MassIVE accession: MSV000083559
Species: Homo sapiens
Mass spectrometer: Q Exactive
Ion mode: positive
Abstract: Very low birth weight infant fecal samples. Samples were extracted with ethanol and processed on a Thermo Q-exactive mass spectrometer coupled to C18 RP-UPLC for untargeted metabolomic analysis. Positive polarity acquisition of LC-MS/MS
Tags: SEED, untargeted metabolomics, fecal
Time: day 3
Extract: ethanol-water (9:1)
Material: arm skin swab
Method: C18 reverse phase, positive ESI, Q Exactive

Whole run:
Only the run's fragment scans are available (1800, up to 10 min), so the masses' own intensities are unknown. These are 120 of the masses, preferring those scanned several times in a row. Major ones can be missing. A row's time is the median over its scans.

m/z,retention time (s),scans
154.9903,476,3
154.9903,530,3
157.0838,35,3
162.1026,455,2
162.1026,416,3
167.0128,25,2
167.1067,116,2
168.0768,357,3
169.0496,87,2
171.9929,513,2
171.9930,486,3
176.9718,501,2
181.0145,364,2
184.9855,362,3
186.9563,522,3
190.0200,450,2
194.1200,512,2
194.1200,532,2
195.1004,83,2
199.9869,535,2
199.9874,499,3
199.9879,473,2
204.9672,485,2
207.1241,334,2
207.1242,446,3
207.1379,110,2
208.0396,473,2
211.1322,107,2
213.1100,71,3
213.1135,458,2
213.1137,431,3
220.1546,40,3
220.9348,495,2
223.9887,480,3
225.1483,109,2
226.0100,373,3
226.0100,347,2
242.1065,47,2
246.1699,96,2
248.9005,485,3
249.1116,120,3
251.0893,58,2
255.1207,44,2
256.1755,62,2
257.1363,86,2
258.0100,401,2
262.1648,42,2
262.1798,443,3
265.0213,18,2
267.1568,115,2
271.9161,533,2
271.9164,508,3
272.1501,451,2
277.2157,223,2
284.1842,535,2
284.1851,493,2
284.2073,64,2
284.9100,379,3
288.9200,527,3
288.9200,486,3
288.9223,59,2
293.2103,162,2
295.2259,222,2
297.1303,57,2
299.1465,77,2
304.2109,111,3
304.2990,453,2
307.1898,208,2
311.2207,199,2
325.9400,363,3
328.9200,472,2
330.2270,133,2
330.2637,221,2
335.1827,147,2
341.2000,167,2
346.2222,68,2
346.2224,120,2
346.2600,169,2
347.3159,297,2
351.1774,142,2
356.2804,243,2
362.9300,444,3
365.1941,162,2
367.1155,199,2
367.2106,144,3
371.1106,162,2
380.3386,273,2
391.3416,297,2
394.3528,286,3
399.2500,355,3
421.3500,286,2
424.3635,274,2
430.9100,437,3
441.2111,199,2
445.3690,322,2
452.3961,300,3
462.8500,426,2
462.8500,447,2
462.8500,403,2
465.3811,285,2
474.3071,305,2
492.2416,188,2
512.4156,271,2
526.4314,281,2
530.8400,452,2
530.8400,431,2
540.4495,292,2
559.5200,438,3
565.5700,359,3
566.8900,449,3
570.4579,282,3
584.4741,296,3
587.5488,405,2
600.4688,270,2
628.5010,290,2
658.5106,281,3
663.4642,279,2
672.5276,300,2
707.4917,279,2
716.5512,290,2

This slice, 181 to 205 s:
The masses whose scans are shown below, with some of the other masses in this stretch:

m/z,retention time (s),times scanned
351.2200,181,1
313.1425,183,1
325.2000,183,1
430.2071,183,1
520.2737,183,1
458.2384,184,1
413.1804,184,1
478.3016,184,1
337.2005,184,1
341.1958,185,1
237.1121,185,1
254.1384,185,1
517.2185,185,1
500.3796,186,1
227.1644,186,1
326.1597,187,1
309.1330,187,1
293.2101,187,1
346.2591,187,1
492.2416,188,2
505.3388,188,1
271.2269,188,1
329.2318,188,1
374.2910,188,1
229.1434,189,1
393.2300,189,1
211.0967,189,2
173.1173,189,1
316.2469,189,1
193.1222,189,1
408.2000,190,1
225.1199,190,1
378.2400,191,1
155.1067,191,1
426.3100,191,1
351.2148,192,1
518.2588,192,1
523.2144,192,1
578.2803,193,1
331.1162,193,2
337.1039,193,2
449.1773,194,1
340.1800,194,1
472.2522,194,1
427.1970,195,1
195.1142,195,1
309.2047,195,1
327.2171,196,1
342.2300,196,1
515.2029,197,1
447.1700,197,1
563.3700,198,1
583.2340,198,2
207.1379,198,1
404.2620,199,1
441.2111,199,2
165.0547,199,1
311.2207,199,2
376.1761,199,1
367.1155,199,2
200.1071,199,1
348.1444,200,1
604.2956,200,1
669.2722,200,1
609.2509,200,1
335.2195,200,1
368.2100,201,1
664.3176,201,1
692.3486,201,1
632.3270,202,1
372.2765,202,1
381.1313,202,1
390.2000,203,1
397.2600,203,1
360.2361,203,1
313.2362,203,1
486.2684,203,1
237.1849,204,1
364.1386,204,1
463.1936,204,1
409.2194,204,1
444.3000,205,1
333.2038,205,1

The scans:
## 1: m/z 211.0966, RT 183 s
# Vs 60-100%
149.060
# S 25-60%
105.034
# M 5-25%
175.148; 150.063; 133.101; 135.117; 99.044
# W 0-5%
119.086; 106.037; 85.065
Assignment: [M+H]+ of C11H14O4; a weak lead is 2-(2-Hydroxyethoxy)ethyl benzoate, O=C(OCCOCCO)c1ccccc1 or something close to it. Likely class: Benzene and substituted derivatives.
Annotated peaks: 149.060 C9H9O2+ (C2H6O2 lost); 133.101 C10H13+ (CH2O4 lost); 119.086 C9H11+ (C2H4O4 lost); 105.034 C7H5O+; 99.044 C5H7O2+; 85.065 C5H9O+
Candidates for C11H14O4 [M+H]+, with the chance of each: 2-(2-Hydroxyethoxy)ethyl benzoate, O=C(OCCOCCO)c1ccccc1, p=42%; not listed, p=58%

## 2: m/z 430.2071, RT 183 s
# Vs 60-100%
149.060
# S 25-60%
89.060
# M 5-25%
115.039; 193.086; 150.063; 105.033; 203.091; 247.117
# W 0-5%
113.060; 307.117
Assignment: Ion C20H32NO9+, likely [M+NH4]+ of C20H28O9; structure open. Likely class: Benzene and substituted derivatives.
Annotated peaks: 247.117 C11H19O6+; 203.091 C9H15O5+; 193.086 C11H13O3+; 149.060 C9H9O2+; 115.039 C5H7O3+; 113.060 C6H9O2+; 105.033 C7H5O+; 89.060 C4H9O2+
Candidates for C20H28O9 [M+NH4]+, with the chance of each: O=C(CCCC(=O)OCCOCCOC(=O)c1ccccc1)OCCOCCO (in silico), p=12%; not listed, p=88%

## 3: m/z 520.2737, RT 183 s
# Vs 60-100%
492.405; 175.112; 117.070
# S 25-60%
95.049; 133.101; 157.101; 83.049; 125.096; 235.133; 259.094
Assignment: By mass alone: 157.101 C12H13+, 133.101 C10H13+, 117.070 C9H9+. No confident formula. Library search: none.

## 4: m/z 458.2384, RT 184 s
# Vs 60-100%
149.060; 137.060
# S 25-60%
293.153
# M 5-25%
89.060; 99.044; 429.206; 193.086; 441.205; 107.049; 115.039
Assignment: Ion C22H36NO9+, likely [M+NH4]+ of C22H32O9; structure open.
Annotated peaks: 293.153 C20H21O2+; 193.086 C11H13O3+; 149.060 C9H9O2+; 137.060 C8H9O2+; 115.039 C5H7O3+; 107.049 C7H7O+; 99.044 C5H7O2+; 89.060 C4H9O2+

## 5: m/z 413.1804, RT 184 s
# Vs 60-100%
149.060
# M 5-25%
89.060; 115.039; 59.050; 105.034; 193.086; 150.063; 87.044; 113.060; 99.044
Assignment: Comes out with scan 2, and the two masses fit one molecule, C20H28O9, as [M+NH4]+ there and [M+H]+ here. So this ion is probably C20H29O9+.
Annotated peaks: 193.086 C11H13O3+; 149.060 C9H9O2+; 115.039 C5H7O3+; 113.060 C6H9O2+; 105.034 C7H5O+; 99.044 C5H7O2+; 89.060 C4H9O2+; 87.044 C4H7O2+; 59.050 C3H7O+

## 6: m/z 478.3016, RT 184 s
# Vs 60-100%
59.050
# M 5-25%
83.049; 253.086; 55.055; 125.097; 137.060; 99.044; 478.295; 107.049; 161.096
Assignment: Ion C23H44NO9+, likely [M+NH4]+ of C23H40O9; structure open.
Annotated peaks: 253.086 C16H13O3+; 161.096 C11H13O+; 137.060 C8H9O2+; 125.097 C8H13O+; 107.049 C7H7O+; 99.044 C5H7O2+; 83.049 C5H7O+; 59.050 C3H7O+; 55.055 C4H7+

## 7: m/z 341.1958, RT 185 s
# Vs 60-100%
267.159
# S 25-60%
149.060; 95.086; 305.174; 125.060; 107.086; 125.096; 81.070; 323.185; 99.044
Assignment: Ion formula probably C18H29O6+.
Annotated peaks: 323.185 C18H27O5+ (H2O lost); 305.174 C18H25O4+ (2 H2O lost); 267.159 C15H23O4+ (C3H6O2 lost); 149.060 C9H9O2+; 125.096 C8H13O+; 125.060 C7H9O2+; 107.086 C8H11+; 99.044 C5H7O2+; 95.086 C7H11+; 81.070 C6H9+

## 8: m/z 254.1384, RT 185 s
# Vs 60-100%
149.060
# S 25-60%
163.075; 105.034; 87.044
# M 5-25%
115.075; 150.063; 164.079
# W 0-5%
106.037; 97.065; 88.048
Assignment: Ion C13H20NO4+, likely [M+NH4]+ of C13H16O4; structure open. Likely class: Benzene and substituted derivatives.
Annotated peaks: 163.075 C10H11O2+ (C3H9NO2 lost); 149.060 C9H9O2+; 115.075 C6H11O2+; 105.034 C7H5O+; 97.065 C6H9O+; 87.044 C4H7O2+

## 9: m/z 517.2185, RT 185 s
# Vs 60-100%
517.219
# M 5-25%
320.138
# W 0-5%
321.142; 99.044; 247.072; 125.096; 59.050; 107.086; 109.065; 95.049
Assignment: By mass alone: 107.086 C8H11+, 59.050 C3H7O+. Tentative formulas, best first: C24H38O10P+ 0.10. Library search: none.

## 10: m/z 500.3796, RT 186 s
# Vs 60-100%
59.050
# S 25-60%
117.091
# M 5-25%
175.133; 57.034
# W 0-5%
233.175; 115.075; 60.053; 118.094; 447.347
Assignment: Likely PPG (8), CC(O)COC(C)COC(C)COC(C)COC(C)COC(C)COC(C)COC(C)CO (C24H50O9, [M+NH4]+).
Annotated peaks: 233.175 C12H25O4+; 175.133 C9H19O3+; 117.091 C6H13O2+; 59.050 C3H7O+; 57.034 C3H5O+
Candidates for C24H50O9 [M+NH4]+, with the chance of each: PPG (8), CC(O)COC(C)COC(C)COC(C)COC(C)COC(C)COC(C)COC(C)CO, p=72%; CC(O)COC(C)COC(C)COC(C)COCC(C)OCC(C)OCC(C)OCC(C)O, p=6%; not listed, p=22%

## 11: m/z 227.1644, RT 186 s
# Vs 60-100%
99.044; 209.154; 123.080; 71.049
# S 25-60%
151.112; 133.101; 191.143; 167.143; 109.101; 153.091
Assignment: Ion C13H23O3+, likely [M+H]+ of C13H22O3; structure open.
Annotated peaks: 209.154 C13H21O2+ (H2O lost); 191.143 C13H19O+ (2 H2O lost); 167.143 C11H19O+ (C2H4O2 lost); 153.091 C9H13O2+ (C4H10O lost); 151.112 C10H15O+ (C3H8O2 lost); 133.101 C10H13+; 123.080 C8H11O+; 109.101 C8H13+; 99.044 C5H7O2+; 71.049 C4H7O+
Candidates for C13H22O3 [M+H]+, with the chance of each: 6,6-dimethyl-2,5,10-undecanetrione, CC(=O)CCCC(C)(C)C(=O)CCC(C)=O, p=17%; not listed, p=83%

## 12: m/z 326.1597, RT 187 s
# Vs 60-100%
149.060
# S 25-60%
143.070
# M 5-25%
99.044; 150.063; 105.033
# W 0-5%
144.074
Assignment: Ion C16H24NO6+, likely [M+NH4]+ of C16H20O6; structure open. Likely class: Benzene and substituted derivatives.
Annotated peaks: 149.060 C9H9O2+; 143.070 C7H11O3+; 105.033 C7H5O+; 99.044 C5H7O2+
Candidates for C16H20O6 [M+NH4]+, with the chance of each: CC(=O)CCC(=O)OCCOCCOC(=O)c1ccccc1 (in silico), p=20%; not listed, p=80%

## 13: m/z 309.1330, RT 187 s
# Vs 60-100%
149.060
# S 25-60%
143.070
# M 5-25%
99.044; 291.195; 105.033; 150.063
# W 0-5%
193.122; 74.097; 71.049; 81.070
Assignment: Elutes with scan 12, and together they fit one molecule, C16H20O6, as [M+NH4]+ there and [M+H]+ here. The ion is then C16H21O6+.
Annotated peaks: 193.122 C12H17O2+; 149.060 C9H9O2+; 143.070 C7H11O3+; 105.033 C7H5O+; 99.044 C5H7O2+; 71.049 C4H7O+
Candidates for C16H20O6 [M+H]+, with the chance of each: CC(=O)CCC(=O)OCCOCCOC(=O)c1ccccc1 (in silico), p=21%; not listed, p=79%

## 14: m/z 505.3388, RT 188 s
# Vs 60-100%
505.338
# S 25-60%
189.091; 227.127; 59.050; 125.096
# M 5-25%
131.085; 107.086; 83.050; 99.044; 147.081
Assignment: Elutes with scan 10, and the two masses fit one molecule, C24H50O9, as [M+NH4]+ there and [M+Na]+ here. From this scan alone: By mass alone: 131.085 C10H11+, 107.086 C8H11+, 83.050 C5H7O+, 59.050 C3H7O+. Tentative formulas, best first: C26H49O9+ 0.29. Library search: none.

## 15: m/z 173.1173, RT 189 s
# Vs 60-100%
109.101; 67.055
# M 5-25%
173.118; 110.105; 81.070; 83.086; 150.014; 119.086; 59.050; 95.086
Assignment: Ion formula C9H17O3+; adduct and structure open.
Annotated peaks: 173.118 C9H17O3+ precursor; 119.086 C9H11+ (3 H2O lost); 109.101 C8H13+ (CH2O2 + H2O lost); 95.086 C7H11+ (C2H6O3 lost); 83.086 C6H11+ (C3H6O3 lost); 81.070 C6H9+ (C3H8O3 lost); 67.055 C5H7+; 59.050 C3H7O+

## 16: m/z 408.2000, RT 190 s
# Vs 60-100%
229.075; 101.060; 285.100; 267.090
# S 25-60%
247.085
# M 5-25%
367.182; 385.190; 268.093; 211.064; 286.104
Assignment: No confident formula. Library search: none.

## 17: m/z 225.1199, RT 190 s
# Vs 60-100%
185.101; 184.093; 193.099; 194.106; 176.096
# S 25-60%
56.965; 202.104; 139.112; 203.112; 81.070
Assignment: By mass alone: 81.070 C6H9+. No confident formula. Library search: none.

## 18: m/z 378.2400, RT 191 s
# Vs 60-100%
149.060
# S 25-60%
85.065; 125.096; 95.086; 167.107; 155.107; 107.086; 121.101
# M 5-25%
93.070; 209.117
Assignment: By mass alone: 121.101 C9H13+, 107.086 C8H11+, 95.086 C7H11+, 93.070 C7H9+. Tentative formulas, best first: C18H37NO5P+ 0.22. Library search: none.

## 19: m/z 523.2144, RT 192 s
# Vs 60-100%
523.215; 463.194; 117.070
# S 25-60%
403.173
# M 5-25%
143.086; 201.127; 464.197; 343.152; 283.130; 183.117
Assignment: Ion C24H36NaO11+, likely [M+Na]+ of C24H36O11; structure open.
Annotated peaks: 523.215 C24H36NaO11+ precursor; 463.194 C22H32NaO9+ (C2H4O2 lost); 343.152 C18H24NaO5+; 283.130 C16H20NaO3+; 201.127 C14H17O+; 183.117 C14H15+; 143.086 C11H11+; 117.070 C9H9+

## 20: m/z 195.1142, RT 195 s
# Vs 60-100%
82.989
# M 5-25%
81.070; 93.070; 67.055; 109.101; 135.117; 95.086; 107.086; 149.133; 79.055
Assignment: Ion formula probably C8H20O3P+. This spectrum alone may not be enough to confirm it.
Annotated peaks: 109.101 C8H13+; 107.086 C8H11+; 95.086 C7H11+; 93.070 C7H9+; 82.989 H4O3P+; 81.070 C6H9+; 79.055 C6H7+; 67.055 C5H7+

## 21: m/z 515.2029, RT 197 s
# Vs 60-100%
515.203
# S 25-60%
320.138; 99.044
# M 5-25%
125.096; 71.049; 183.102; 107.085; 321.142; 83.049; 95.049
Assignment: By mass alone: 107.085 C8H11+. Tentative formulas, best first: C26H31N2O9+ 0.08. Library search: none.

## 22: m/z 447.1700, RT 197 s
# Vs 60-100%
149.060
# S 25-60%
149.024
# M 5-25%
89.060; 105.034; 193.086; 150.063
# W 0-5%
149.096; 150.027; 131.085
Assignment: By mass alone: 89.060 C4H9O2+. Tentative formulas, best first: C21H27N4O5S+ 0.17. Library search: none.

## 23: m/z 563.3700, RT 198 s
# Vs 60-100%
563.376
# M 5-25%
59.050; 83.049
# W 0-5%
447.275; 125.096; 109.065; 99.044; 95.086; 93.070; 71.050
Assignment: By mass alone: 95.086 C7H11+, 93.070 C7H9+, 71.050 C4H7O+, 59.050 C3H7O+. Tentative formulas, best first: C31H51N2O7+ 0.12. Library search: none.

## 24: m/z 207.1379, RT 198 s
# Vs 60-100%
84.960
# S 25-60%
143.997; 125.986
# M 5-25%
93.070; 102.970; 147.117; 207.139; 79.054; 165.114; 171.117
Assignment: Ion formula probably C13H19O2+. May be an in-source fragment. Some main peaks are unassigned, so the spectrum may be mixed.

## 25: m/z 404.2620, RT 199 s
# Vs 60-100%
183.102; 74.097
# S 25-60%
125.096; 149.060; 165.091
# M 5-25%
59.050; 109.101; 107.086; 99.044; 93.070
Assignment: Ion formula probably C20H38NO7+. This scan alone may not settle the call.
Annotated peaks: 183.102 C10H15O3+; 165.091 C10H13O2+; 149.060 C9H9O2+; 125.096 C8H13O+; 109.101 C8H13+; 107.086 C8H11+; 99.044 C5H7O2+; 93.070 C7H9+; 59.050 C3H7O+

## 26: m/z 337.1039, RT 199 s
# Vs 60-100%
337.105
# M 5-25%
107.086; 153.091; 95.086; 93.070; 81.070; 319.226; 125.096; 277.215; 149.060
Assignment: Ion formula probably C18H18NaO5+.
Annotated peaks: 337.105 C18H18NaO5+ precursor; 153.091 C9H13O2+; 149.060 C9H9O2+; 125.096 C8H13O+; 107.086 C8H11+; 95.086 C7H11+; 93.070 C7H9+; 81.070 C6H9+

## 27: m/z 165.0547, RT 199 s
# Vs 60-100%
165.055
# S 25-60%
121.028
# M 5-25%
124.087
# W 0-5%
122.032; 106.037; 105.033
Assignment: Ion formula C9H9O3+; adduct and structure open.
Annotated peaks: 165.055 C9H9O3+ precursor; 121.028 C7H5O2+ (C2H4O lost)

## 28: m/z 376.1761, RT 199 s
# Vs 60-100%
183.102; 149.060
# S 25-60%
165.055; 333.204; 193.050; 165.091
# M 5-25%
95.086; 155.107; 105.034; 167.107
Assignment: Ion formula probably C20H26NO6+. This scan alone may not settle the call.
Annotated peaks: 193.050 C10H9O4+; 183.102 C10H15O3+; 167.107 C10H15O2+; 165.091 C10H13O2+; 165.055 C9H9O3+; 155.107 C9H15O2+; 149.060 C9H9O2+; 105.034 C7H5O+; 95.086 C7H11+

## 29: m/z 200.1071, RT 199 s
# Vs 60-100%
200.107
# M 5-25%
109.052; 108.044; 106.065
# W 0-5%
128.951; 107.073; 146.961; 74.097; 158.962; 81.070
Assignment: Ion C13H14NO+, likely [M+H]+ of C13H13NO; structure open. Likely class: Benzene and substituted derivatives.
Annotated peaks: 200.107 C13H14NO+ precursor; 109.052 C6H7NO+•; 108.044 C6H6NO+ (C7H8 lost); 107.073 C7H9N+•; 106.065 C7H8N+ (C6H6O lost); 81.070 C6H9+
Candidates for C13H13NO [M+H]+, with the chance of each: p-(p-Toluidino)phenol, Cc1ccc(Nc2ccc(O)cc2)cc1, p=16%; 4-(2-methylanilino)phenol, Cc1ccccc1Nc1ccc(O)cc1, p=3%; not listed, p=81%

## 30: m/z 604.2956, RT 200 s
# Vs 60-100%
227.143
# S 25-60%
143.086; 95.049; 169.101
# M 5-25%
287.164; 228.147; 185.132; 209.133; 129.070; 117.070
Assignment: Ion C28H46NO13+, likely [M+NH4]+ of C28H42O13; structure open.
Annotated peaks: 287.164 C18H23O3+; 227.143 C16H19O+; 209.133 C16H17+; 185.132 C14H17+; 169.101 C13H13+; 143.086 C11H11+; 129.070 C10H9+; 117.070 C9H9+; 95.049 C6H7O+

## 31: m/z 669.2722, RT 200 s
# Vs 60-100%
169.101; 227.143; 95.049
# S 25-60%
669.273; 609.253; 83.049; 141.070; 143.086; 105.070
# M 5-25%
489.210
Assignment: Ion C30H46NaO15+, likely [M+Na]+ of C30H46O15; structure open. Another ion of the same compound would help confirm this.
Annotated peaks: 669.273 C30H46NaO15+ precursor; 609.253 C28H42NaO13+ (C2H4O2 lost); 489.210 C24H34NaO9+; 227.143 C16H19O+; 169.101 C13H13+; 143.086 C11H11+; 141.070 C11H9+; 105.070 C8H9+; 95.049 C6H7O+; 83.049 C5H7O+

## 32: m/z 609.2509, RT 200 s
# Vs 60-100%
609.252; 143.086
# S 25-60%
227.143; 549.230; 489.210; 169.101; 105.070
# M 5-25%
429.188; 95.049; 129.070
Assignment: Elutes with scan 30, and the two masses fit one molecule, C28H42O13, as [M+NH4]+ there and [M+Na]+ here. So this ion is probably C28H42NaO13+.
Annotated peaks: 609.252 C28H42NaO13+ precursor; 549.230 C26H38NaO11+ (C2H4O2 lost); 429.188 C22H30NaO7+; 227.143 C16H19O+; 169.101 C13H13+; 143.086 C11H11+; 129.070 C10H9+; 105.070 C8H9+; 95.049 C6H7O+

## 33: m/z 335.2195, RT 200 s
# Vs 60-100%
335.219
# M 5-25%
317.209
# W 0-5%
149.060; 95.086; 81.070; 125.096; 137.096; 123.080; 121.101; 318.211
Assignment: Ion formula C18H32NaO4+; adduct and structure open. Another ion of the same compound would help confirm this.
Annotated peaks: 335.219 C18H32NaO4+ precursor; 317.209 C18H30NaO3+ (H2O lost); 149.060 C9H9O2+; 137.096 C9H13O+; 125.096 C8H13O+; 123.080 C8H11O+; 121.101 C9H13+; 95.086 C7H11+; 81.070 C6H9+

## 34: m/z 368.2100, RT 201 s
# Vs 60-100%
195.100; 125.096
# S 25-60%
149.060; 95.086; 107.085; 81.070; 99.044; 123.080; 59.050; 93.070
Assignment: By mass alone: 107.085 C8H11+, 95.086 C7H11+, 93.070 C7H9+, 81.070 C6H9+, 59.050 C3H7O+. No confident formula. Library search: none.

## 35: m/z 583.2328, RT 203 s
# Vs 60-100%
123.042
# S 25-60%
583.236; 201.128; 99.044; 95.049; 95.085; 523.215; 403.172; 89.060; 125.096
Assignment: Ion formula probably C26H40NaO13+. This scan alone may not settle the call.
Annotated peaks: 583.236 C26H40NaO13+ precursor; 523.215 C24H36NaO11+ (C2H4O2 lost); 403.172 C20H28NaO7+; 201.128 C14H17O+; 125.096 C8H13O+; 123.042 C5H8NaO2+; 99.044 C5H7O2+; 95.085 C7H11+; 95.049 C6H7O+; 89.060 C4H9O2+

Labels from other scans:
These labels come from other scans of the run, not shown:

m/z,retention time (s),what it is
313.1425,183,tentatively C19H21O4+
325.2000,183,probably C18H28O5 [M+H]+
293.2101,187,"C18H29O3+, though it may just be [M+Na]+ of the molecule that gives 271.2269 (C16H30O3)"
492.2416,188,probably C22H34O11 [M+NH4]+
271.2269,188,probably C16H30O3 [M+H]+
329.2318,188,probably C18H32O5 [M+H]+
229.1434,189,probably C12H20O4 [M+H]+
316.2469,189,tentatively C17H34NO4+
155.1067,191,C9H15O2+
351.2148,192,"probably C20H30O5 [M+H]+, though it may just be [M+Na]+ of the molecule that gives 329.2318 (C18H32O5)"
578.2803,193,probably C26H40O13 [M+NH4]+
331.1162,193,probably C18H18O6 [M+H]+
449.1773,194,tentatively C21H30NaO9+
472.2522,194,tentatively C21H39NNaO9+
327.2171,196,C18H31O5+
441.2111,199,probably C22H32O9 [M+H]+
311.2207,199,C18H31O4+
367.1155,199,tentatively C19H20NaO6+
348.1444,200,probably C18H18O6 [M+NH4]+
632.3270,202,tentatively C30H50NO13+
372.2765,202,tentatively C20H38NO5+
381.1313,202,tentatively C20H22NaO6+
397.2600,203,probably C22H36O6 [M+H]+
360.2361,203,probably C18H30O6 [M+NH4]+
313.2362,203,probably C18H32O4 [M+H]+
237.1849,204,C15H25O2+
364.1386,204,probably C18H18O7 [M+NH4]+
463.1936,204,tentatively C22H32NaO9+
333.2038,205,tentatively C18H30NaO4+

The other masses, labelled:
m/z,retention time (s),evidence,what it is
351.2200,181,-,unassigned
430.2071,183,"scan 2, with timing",probably [M+NH4]+ of the molecule that gives 413.1804 (C20H28O9)
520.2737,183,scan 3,unassigned
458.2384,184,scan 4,probably C22H32O9 [M+NH4]+
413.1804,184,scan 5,probably C20H28O9 [M+H]+
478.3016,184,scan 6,probably C23H40O9 [M+NH4]+
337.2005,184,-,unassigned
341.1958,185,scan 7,tentatively C18H29O6+
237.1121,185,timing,probably [M+H]+ of the molecule that gives 254.1384 (C13H16O4)
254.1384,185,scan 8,probably C13H16O4 [M+NH4]+
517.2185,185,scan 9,unassigned
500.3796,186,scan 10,"likely PPG (8), C24H50O9 [M+NH4]+, usually a lab contaminant"
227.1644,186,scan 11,probably C13H22O3 [M+H]+
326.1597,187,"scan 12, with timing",probably [M+NH4]+ of the molecule that gives 309.1330 (C16H20O6)
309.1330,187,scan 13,probably C16H20O6 [M+H]+
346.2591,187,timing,probably [M+NH4]+ of the molecule that gives 329.2318 (C18H32O5)
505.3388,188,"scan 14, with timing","probably [M+Na]+ of the molecule that gives 500.3796 (likely PPG (8)), usually a lab contaminant"
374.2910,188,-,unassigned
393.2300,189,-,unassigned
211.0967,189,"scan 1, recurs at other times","tentatively 2-(2-Hydroxyethoxy)ethyl benzoate or an isomer, C11H14O4 [M+H]+, usually a lab contaminant (perhaps background, or a peak's tail)"
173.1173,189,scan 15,C9H17O3+
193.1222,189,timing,probably [M+H-2H2O]+ of the molecule that gives 229.1434 (C12H20O4)
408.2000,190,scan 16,unassigned
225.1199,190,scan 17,unassigned
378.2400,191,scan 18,unassigned
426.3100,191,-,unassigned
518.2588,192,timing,probably [M+NH4]+ of the molecule that gives 523.2144 (C24H36O11)
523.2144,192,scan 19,probably C24H36O11 [M+Na]+
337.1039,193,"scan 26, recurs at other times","tentatively C18H18NaO5+ (perhaps background, or a peak's tail)"
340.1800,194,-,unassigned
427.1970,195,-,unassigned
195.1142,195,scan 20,tentatively C8H20O3P+
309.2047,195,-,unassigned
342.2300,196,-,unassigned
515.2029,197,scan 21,unassigned
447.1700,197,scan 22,unassigned
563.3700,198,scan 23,unassigned
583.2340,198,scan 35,tentatively C26H40NaO13+
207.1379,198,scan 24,tentatively C13H19O2+ (the spectrum may be mixed)
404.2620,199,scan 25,tentatively C20H38NO7+
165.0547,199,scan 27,C9H9O3+
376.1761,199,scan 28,tentatively C20H26NO6+
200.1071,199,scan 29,probably C13H13NO [M+H]+
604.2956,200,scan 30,probably C28H42O13 [M+NH4]+
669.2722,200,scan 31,probably C30H46O15 [M+Na]+
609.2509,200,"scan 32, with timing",probably [M+Na]+ of the molecule that gives 604.2956 (C28H42O13)
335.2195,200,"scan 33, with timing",probably [M+Na]+ of the molecule that gives 313.2362 (C18H32O4)
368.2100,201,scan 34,unassigned
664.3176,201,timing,probably [M+NH4]+ of the molecule that gives 669.2722 (C30H46O15)
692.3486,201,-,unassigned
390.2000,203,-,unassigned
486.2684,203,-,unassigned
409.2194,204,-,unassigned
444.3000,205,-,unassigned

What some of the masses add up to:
- At 184 s, 2 masses probably come from one molecule, C20H28O9: 413.1804 [M+H]+ and 430.2071 [M+NH4]+.
- At 185 s, 2 masses probably come from one molecule, C13H16O4: 254.1384 [M+NH4]+ and 237.1121 [M+H]+.
- At 186 s, 2 masses probably come from one molecule, likely PPG (8) (C24H50O9), usually a lab contaminant: 500.3796 [M+NH4]+ and 505.3388 [M+Na]+.
- At 187 s, 2 masses probably come from one molecule, C16H20O6: 309.1330 [M+H]+ and 326.1597 [M+NH4]+.
- At 188 s, 2 masses probably come from one molecule, C18H32O5: 329.2318 [M+H]+ and 346.2591 [M+NH4]+.
- At 189 s, 2 masses probably come from one molecule, C12H20O4: 229.1434 [M+H]+ and 193.1222 [M+H-2H2O]+.
- At 192 s, 2 masses probably come from one molecule, C24H36O11: 523.2144 [M+Na]+ and 518.2588 [M+NH4]+.
- At 200 s, 2 masses probably come from one molecule, C28H42O13: 604.2956 [M+NH4]+ and 609.2509 [M+Na]+.
- At 200 s, 2 masses probably come from one molecule, C30H46O15: 669.2722 [M+Na]+ and 664.3176 [M+NH4]+.
- At 203 s, 2 masses probably come from one molecule, C18H32O4: 313.2362 [M+H]+ and 335.2195 [M+Na]+.